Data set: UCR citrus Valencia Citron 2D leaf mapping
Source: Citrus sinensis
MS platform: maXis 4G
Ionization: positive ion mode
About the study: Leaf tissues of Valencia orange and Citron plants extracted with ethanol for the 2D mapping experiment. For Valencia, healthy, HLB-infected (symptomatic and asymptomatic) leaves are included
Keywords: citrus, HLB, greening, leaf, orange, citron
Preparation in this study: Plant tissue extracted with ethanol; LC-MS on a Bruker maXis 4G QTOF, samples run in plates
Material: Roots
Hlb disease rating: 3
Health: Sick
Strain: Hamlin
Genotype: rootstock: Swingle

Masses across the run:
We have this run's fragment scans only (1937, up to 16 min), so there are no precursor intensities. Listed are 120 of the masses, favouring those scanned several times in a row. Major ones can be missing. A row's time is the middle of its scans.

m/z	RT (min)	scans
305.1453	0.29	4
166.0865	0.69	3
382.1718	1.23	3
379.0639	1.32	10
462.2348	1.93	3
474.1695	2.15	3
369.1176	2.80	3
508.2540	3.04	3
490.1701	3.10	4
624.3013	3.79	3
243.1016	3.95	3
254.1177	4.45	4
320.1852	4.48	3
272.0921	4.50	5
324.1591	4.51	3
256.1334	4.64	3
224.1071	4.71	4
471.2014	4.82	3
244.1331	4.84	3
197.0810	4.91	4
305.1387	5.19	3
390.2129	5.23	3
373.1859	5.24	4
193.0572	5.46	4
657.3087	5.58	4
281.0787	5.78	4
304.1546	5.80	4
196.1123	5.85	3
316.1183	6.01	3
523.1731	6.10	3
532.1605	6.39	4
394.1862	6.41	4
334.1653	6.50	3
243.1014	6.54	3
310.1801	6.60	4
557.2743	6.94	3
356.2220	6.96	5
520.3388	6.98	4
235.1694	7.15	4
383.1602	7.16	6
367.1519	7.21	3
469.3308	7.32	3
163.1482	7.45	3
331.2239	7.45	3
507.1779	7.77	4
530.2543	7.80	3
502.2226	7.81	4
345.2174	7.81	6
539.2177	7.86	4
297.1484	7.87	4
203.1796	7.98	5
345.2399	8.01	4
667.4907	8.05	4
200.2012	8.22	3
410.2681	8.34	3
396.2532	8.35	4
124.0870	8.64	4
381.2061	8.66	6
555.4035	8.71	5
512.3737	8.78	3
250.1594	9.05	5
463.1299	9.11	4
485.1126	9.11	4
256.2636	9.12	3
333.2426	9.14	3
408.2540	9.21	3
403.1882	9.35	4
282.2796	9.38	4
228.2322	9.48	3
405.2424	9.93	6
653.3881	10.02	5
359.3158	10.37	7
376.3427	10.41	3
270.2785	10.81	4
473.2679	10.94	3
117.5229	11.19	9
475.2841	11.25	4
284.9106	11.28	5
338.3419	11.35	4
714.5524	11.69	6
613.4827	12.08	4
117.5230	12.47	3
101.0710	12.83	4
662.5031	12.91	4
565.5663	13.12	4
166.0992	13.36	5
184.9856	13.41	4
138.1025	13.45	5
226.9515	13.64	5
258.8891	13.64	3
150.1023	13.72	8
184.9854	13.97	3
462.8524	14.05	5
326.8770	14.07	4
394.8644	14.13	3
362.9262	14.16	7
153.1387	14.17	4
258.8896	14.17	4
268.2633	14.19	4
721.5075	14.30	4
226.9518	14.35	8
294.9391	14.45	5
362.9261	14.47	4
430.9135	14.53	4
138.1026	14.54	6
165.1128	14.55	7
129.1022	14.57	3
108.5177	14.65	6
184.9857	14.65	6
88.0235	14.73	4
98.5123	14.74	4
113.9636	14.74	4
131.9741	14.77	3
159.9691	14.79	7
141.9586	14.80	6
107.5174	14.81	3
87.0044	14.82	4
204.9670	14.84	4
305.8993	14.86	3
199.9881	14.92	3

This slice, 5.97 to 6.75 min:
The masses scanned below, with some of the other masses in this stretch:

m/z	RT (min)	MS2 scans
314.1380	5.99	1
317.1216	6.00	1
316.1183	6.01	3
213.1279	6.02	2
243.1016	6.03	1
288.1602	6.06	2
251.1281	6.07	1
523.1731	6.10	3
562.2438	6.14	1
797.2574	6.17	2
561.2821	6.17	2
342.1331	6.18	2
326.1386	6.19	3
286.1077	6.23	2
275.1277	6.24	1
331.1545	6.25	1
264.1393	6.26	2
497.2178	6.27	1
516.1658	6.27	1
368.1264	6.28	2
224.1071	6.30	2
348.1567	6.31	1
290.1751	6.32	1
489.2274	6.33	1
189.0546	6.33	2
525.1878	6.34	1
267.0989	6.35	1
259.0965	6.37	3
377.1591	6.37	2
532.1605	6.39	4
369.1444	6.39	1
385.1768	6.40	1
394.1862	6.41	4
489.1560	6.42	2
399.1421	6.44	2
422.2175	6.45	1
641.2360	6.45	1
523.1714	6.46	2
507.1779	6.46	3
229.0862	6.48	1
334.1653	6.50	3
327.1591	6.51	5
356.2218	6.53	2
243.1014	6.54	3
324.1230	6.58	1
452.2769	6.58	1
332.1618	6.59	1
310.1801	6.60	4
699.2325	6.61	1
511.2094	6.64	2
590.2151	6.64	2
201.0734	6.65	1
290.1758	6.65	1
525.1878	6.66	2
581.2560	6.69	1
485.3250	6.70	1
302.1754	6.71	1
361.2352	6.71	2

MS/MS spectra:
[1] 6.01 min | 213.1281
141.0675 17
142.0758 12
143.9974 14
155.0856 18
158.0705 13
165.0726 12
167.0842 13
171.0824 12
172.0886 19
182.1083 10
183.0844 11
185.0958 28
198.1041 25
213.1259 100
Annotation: Tentative composition C15H17O+. This scan alone may not settle the call.

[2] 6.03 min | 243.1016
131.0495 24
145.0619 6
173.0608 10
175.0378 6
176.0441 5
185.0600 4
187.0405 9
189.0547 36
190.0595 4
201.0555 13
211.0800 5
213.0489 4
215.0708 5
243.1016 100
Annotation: Composition C15H15O3+; not identified further. Confidence 1.00.
Peak assignments:
- 131.0495: C9H7O+
- 173.0608: C11H9O2+ (C4H6O lost)
- 175.0378: C10H7O3+ (C5H8 lost)
- 185.0600: C12H9O2+ (C3H6O lost)
- 187.0405: C11H7O3+ (C4H8 lost)
- 189.0547: C11H9O3+ (C4H6 lost)
- 201.0555: C12H9O3+ (C3H6 lost)
- 215.0708: C13H11O3+ (C2H4 lost)
- 243.1016: C15H15O3+ (precursor)

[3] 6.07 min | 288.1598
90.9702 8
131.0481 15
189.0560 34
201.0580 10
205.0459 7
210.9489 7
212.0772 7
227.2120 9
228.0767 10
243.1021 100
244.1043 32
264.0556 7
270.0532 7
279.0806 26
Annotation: Composition C17H22NO3+; not identified further. Confidence 0.95.
Peak assignments:
- 131.0481: C9H7O+
- 189.0560: C11H9O3+ (C6H13N lost)
- 243.1021: C15H15O3+ (C2H7N lost)

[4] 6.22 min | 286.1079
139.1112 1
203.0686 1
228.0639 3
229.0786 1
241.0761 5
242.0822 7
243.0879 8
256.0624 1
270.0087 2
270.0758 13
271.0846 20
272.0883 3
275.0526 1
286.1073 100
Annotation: Ion C16H16NO4+, likely [M+H]+ of C16H15NO4; structure open. Confidence 0.93.
Peak assignments:
- 203.0686: C12H11O3+ (C4H5NO lost)
- 228.0639: C13H10NO3+ (C3H6O lost)
- 242.0822: C14H12NO3+ (C2H4O lost)
- 256.0624: C14H10NO4+ (C2H6 lost)
- 270.0758: C15H12NO4+ (CH4 lost)
- 286.1073: C16H16NO4+ (precursor)

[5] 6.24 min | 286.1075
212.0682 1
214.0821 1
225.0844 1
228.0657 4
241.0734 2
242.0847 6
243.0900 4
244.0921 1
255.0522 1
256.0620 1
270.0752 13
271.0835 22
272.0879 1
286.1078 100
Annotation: Ion C16H16NO4+, likely [M+H]+ of C16H15NO4; structure open. Confidence 0.96.
Peak assignments:
- 228.0657: C13H10NO3+ (C3H6O lost)
- 256.0620: C14H10NO4+ (C2H6 lost)
- 270.0752: C15H12NO4+ (CH4 lost)
- 286.1078: C16H16NO4+ (precursor)

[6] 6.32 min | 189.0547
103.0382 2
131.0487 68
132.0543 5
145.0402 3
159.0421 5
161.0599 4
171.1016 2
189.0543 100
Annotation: Composition C11H9O3+; not identified further. Confidence 1.00.
Peak assignments:
- 131.0487: C9H7O+ (C2H2O2 lost)
- 161.0599: C10H9O2+ (CO lost)
- 189.0543: C11H9O3+ (precursor)
Candidates for C11H10O4 [M+H-H2O]+, with the chance of each:
- 8-(hydroxymethyl)-7-methoxy-2H-chromen-2-one, COc1ccc2ccc(=O)oc2c1CO (0.11)
- none of these (0.89)

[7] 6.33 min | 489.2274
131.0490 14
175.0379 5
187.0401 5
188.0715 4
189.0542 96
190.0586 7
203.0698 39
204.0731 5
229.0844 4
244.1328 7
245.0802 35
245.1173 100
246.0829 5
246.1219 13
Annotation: Composition C30H33O6+; not identified further. Confidence 0.96.
Peak assignments:
- 131.0490: C9H7O+
- 175.0379: C10H7O3+
- 187.0401: C11H7O3+
- 189.0542: C11H9O3+
- 203.0698: C12H11O3+
- 229.0844: C14H13O3+
- 245.0802: C14H13O4+
- 245.1173: C15H17O3+

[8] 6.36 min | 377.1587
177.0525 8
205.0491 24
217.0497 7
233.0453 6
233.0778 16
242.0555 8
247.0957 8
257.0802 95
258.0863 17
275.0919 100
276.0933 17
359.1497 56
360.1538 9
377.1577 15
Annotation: Ion C20H25O7+, likely [M+H]+ of C20H24O7; structure open. Confidence 0.97.
Peak assignments:
- 205.0491: C11H9O4+
- 217.0497: C12H9O4+
- 233.0453: C12H9O5+
- 247.0957: C14H15O4+
- 257.0802: C15H13O4+
- 275.0919: C15H15O5+
- 359.1497: C20H23O6+ (H2O lost)
- 377.1577: C20H25O7+ (precursor)

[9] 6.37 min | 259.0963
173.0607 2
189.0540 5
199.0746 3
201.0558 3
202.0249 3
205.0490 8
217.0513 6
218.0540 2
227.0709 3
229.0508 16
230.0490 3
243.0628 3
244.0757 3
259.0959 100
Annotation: Composition C15H15O4+; not identified further. Confidence 1.00.
Peak assignments:
- 173.0607: C11H9O2+ (C4H6O2 lost)
- 189.0540: C11H9O3+ (C4H6O lost)
- 199.0746: C13H11O2+ (C2H4O2 lost)
- 201.0558: C12H9O3+ (C3H6O lost)
- 205.0490: C11H9O4+ (C4H6 lost)
- 217.0513: C12H9O4+ (C3H6 lost)
- 227.0709: C14H11O3+ (CH4O lost)
- 229.0508: C13H9O4+ (C2H6 lost)
- 243.0628: C14H11O4+ (CH4 lost)
- 259.0959: C15H15O4+ (precursor)

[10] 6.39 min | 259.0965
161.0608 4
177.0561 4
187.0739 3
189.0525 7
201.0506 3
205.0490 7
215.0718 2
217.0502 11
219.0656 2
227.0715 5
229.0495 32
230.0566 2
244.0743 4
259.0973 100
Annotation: Composition C15H15O4+; not identified further. Confidence 1.00.
Peak assignments:
- 161.0608: C10H9O2+ (C5H6O2 lost)
- 187.0739: C12H11O2+ (C3H4O2 lost)
- 205.0490: C11H9O4+ (C4H6 lost)
- 215.0718: C13H11O3+ (C2H4O lost)
- 217.0502: C12H9O4+ (C3H6 lost)
- 219.0656: C12H11O4+ (C3H4 lost)
- 227.0715: C14H11O3+ (CH4O lost)
- 229.0495: C13H9O4+ (C2H6 lost)
- 259.0973: C15H15O4+ (precursor)

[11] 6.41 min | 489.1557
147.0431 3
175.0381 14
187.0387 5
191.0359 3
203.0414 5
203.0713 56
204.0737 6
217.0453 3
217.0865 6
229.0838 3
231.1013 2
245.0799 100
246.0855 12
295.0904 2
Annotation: Composition C28H25O8+; not identified further. Confidence 0.97.
Peak assignments:
- 175.0381: C10H7O3+
- 187.0387: C11H7O3+
- 203.0713: C12H11O3+
- 217.0865: C13H13O3+
- 245.0799: C14H13O4+

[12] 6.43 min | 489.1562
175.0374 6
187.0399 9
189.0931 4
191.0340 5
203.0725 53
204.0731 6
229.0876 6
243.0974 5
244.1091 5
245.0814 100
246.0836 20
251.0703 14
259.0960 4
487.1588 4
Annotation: Composition C28H25O8+; not identified further. Confidence 0.97.
Peak assignments:
- 175.0374: C10H7O3+
- 187.0399: C11H7O3+
- 191.0340: C10H7O4+
- 229.0876: C14H13O3+
- 245.0814: C14H13O4+
- 251.0703: C16H11O3+

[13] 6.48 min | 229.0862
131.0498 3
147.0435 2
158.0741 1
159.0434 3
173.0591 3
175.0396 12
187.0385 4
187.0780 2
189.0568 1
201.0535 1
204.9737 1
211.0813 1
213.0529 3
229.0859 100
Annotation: Ion C14H13O3+, likely [M+H]+ of C14H12O3; structure open. Confidence 0.96.
Peak assignments:
- 131.0498: C9H7O+ (C5H6O2 lost)
- 147.0435: C9H7O2+ (C5H6O lost)
- 159.0434: C10H7O2+ (C4H6O lost)
- 173.0591: C11H9O2+ (C3H4O lost)
- 175.0396: C10H7O3+ (C4H6 lost)
- 187.0385: C11H7O3+ (C3H6 lost)
- 201.0535: C12H9O3+ (C2H4 lost)
- 213.0529: C13H9O3+ (CH4 lost)
- 229.0859: C14H13O3+ (precursor)
Candidates for C14H12O3 [M+H]+, with the chance of each:
- Seselin, CC1(C)C=Cc2c(ccc3ccc(=O)oc23)O1 (0.19)
- Xanthyletin, CC1(C)C=Cc2cc3ccc(=O)oc3cc2O1 (0.11)
- none of these (0.70)

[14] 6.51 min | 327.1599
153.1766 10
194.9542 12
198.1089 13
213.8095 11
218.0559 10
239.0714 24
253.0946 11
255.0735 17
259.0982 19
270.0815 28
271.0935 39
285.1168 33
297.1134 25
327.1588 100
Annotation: Tentative composition C20H23O4+. This scan alone may not settle the call.

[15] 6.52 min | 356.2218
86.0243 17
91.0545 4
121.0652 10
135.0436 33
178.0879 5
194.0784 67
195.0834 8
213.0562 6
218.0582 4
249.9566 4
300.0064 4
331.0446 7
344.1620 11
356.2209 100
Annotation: Tentative composition C22H30NO3+.

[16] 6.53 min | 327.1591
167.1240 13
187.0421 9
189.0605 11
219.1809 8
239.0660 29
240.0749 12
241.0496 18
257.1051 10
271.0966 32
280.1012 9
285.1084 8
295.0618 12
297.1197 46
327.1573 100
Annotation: Tentative composition C20H23O4+.

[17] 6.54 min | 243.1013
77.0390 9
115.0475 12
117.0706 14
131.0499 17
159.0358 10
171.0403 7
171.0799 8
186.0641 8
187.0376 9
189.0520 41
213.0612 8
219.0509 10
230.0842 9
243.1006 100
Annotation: Composition C15H15O3+; not identified further. This scan alone may not settle the call.

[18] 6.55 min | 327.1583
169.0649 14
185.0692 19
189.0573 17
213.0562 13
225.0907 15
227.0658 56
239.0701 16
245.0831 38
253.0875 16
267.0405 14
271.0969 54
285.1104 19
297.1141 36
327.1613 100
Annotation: Composition C20H23O4+; not identified further.

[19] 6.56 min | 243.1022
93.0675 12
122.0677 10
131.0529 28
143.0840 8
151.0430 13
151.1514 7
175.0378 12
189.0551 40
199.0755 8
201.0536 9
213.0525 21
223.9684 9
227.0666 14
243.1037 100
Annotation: Tentative composition C15H15O3+. Possibly formed in the source.

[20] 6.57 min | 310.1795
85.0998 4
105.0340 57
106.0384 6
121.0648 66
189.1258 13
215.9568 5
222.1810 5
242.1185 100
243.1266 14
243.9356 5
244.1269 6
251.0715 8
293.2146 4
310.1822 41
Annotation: Composition C20H24NO2+; not identified further. Confidence 1.00. Class: Benzene and substituted derivatives.
Peak assignments:
- 85.0998: C6H13+
- 105.0340: C7H5O+
- 121.0648: C8H9O+
- 189.1258: C13H17O+
- 242.1185: C15H16NO2+ (C5H8 lost)
- 310.1822: C20H24NO2+ (precursor)

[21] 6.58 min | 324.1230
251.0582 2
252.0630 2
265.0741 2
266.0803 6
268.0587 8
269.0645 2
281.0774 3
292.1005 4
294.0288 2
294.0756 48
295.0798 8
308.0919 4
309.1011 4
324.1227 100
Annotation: Composition C19H18NO4+; not identified further. Confidence 1.00. Class: Quinolines and derivatives.
Peak assignments:
- 252.0630: C15H10NO3+ (C4H8O lost)
- 266.0803: C16H12NO3+ (C3H6O lost)
- 268.0587: C15H10NO4+ (C4H8 lost)
- 294.0756: C17H12NO4+ (C2H6 lost)
- 308.0919: C18H14NO4+ (CH4 lost)
- 324.1227: C19H18NO4+ (precursor)

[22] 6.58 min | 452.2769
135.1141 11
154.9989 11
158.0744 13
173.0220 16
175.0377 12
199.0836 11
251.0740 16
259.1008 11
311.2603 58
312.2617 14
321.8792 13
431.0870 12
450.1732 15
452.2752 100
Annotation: Level 3: LPE 16:1 | C21H42NO7P | [M+H]+.
Peak assignments:
- 311.2603: C19H35O3+
- 452.2752: C21H43NO7P+ (precursor)

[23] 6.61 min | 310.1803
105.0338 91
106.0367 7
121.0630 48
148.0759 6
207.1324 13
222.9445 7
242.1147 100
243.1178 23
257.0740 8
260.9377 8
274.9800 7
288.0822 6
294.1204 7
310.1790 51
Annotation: Composition C20H24NO2+; not identified further. This scan alone may not settle the call.

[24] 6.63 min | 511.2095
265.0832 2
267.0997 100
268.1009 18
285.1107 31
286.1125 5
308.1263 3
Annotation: Tentative composition C30H32NaO6+. Confidence 0.67.

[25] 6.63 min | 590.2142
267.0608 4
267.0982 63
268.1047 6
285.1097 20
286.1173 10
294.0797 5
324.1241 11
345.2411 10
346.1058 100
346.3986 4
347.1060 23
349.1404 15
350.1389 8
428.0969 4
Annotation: Tentative composition C34H33NNaO7+. Confidence 0.65.
Peak assignments:
- 267.0608: C14H12NaO4+
- 267.0982: C15H16NaO3+
- 324.1241: C19H18NO4+

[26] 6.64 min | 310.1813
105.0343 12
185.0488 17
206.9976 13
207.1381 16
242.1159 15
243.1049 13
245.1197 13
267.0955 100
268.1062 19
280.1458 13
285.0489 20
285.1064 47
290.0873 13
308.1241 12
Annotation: Tentative composition C20H24NO2+. This scan alone may not settle the call. Much of the strong signal is not assigned to this ion.

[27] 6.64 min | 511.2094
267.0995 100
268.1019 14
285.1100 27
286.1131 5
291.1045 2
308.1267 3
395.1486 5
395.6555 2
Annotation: Tentative composition C30H32NaO6+. Confidence 0.67.

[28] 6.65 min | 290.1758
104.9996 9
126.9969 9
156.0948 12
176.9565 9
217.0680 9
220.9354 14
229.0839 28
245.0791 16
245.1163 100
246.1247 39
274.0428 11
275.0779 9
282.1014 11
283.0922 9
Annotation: Tentative composition C17H24NO3+. This scan alone may not settle the call. Confidence 0.85.
Peak assignments:
- 245.1163: C15H17O3+ (C2H7N lost)

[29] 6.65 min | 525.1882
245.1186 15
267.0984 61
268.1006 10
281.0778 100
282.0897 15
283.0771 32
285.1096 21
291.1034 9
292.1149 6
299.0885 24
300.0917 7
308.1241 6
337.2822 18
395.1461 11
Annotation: Tentative composition C30H30NaO7+. Confidence 0.58.
Peak assignments:
- 245.1186: C15H17O3+
- 267.0984: C15H16NaO3+
- 281.0778: C15H14NaO4+
- 291.1034: C19H15O3+

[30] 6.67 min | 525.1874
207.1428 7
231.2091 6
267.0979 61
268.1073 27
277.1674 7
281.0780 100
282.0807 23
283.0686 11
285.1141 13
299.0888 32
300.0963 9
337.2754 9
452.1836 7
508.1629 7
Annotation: Ion C30H30NaO7+, likely [M+Na]+ of C30H30O7; structure open. This scan alone may not settle the call. Confidence 0.79.
Peak assignments:
- 267.0979: C15H16NaO3+
- 285.1141: C17H17O4+

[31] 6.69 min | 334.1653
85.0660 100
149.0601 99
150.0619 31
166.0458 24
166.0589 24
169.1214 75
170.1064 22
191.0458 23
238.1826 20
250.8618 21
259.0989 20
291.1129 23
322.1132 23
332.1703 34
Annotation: Tentative composition C18H24NO5+. Much of the strong signal is not assigned to this ion.

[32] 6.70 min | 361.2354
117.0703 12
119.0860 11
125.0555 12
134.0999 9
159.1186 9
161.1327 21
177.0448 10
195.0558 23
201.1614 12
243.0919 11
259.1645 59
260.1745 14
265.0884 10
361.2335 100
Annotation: Ion C20H34NaO4+, likely [M+Na]+ of C20H34O4; structure open. This scan alone may not settle the call. Confidence 0.90.
Peak assignments:
- 117.0703: C9H9+
- 119.0860: C9H11+
- 161.1327: C12H17+
- 259.1645: C15H24NaO2+
- 361.2335: C20H34NaO4+ (precursor)

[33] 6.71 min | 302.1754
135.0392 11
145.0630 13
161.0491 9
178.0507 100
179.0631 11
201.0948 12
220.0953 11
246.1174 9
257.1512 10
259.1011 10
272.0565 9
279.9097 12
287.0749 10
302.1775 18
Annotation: Tentative composition C18H24NO3+. Confidence 0.83.
Peak assignments:
- 178.0507: C9H8NO3+
- 220.0953: C12H14NO3+ (C6H10 lost)
- 257.1512: C17H21O2+ (CH3NO lost)
- 302.1775: C18H24NO3+ (precursor)

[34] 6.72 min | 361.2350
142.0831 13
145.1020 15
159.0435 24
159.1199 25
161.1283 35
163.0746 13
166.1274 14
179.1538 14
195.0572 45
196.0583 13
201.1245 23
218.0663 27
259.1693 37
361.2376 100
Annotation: Tentative composition C20H34NaO4+. This scan alone may not settle the call. Much of the strong signal is not assigned to this ion.

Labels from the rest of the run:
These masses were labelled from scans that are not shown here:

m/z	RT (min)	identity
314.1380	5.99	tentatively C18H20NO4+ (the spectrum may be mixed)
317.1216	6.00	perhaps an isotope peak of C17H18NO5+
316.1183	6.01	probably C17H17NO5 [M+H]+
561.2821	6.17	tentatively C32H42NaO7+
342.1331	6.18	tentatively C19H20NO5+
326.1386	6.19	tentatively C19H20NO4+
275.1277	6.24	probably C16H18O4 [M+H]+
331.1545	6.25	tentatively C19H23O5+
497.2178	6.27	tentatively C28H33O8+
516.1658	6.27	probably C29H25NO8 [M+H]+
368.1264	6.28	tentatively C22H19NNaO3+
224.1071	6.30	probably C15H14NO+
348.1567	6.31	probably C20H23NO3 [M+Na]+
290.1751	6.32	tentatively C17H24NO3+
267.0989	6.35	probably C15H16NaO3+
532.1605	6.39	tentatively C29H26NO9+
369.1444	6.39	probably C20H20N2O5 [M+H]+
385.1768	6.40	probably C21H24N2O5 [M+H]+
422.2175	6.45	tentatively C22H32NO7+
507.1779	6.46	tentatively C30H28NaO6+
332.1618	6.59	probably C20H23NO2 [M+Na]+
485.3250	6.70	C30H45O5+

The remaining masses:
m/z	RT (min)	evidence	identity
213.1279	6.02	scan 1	tentatively C15H17O+
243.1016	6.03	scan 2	C15H15O3+
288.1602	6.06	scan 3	C17H22NO3+
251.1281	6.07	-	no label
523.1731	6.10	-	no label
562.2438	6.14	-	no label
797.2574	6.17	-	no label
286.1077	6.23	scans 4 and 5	probably C16H15NO4 [M+H]+
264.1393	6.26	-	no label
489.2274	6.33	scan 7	C30H33O6+
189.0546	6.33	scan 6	C11H9O3+
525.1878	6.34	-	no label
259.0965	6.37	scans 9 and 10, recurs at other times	C15H15O4+ (perhaps background, or a peak's tail)
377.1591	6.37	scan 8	probably C20H24O7 [M+H]+
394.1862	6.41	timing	probably [M+NH4]+ of the molecule that gives 377.1591 (C20H24O7)
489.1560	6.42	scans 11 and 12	C28H25O8+
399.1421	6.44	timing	probably [M+Na]+ of the molecule that gives 377.1591 (C20H24O7)
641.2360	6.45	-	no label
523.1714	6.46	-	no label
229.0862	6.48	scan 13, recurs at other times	probably C14H12O3 [M+H]+ (perhaps background, or a peak's tail)
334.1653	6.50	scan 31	tentatively C18H24NO5+ (the spectrum may be mixed)
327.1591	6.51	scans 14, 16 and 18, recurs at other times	tentatively C20H23O4+ (perhaps background, or a peak's tail)
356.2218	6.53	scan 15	tentatively C22H30NO3+
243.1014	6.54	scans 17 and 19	probably C15H15O3+
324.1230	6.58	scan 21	C19H18NO4+
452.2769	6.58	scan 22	LPE 16:1, C21H42NO7P [M+H]+
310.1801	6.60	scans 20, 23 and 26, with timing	probably [M+H]+ of the molecule that gives 332.1618 (C20H23NO2)
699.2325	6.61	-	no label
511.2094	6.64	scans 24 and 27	tentatively C30H32NaO6+
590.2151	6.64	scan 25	tentatively C34H33NNaO7+
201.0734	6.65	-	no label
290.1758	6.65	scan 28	tentatively C17H24NO3+
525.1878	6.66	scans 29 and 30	probably C30H30O7 [M+Na]+
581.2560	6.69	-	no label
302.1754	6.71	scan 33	tentatively C18H24NO3+
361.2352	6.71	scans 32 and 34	probably C20H34O4 [M+Na]+

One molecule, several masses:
- At 6.37 min, 3 masses probably come from one molecule, C20H24O7: 377.1591 [M+H]+, 399.1421 [M+Na]+ and 394.1862 [M+NH4]+.
- At 6.59 min, 2 masses probably come from one molecule, C20H23NO2: 332.1618 [M+Na]+ and 310.1801 [M+H]+.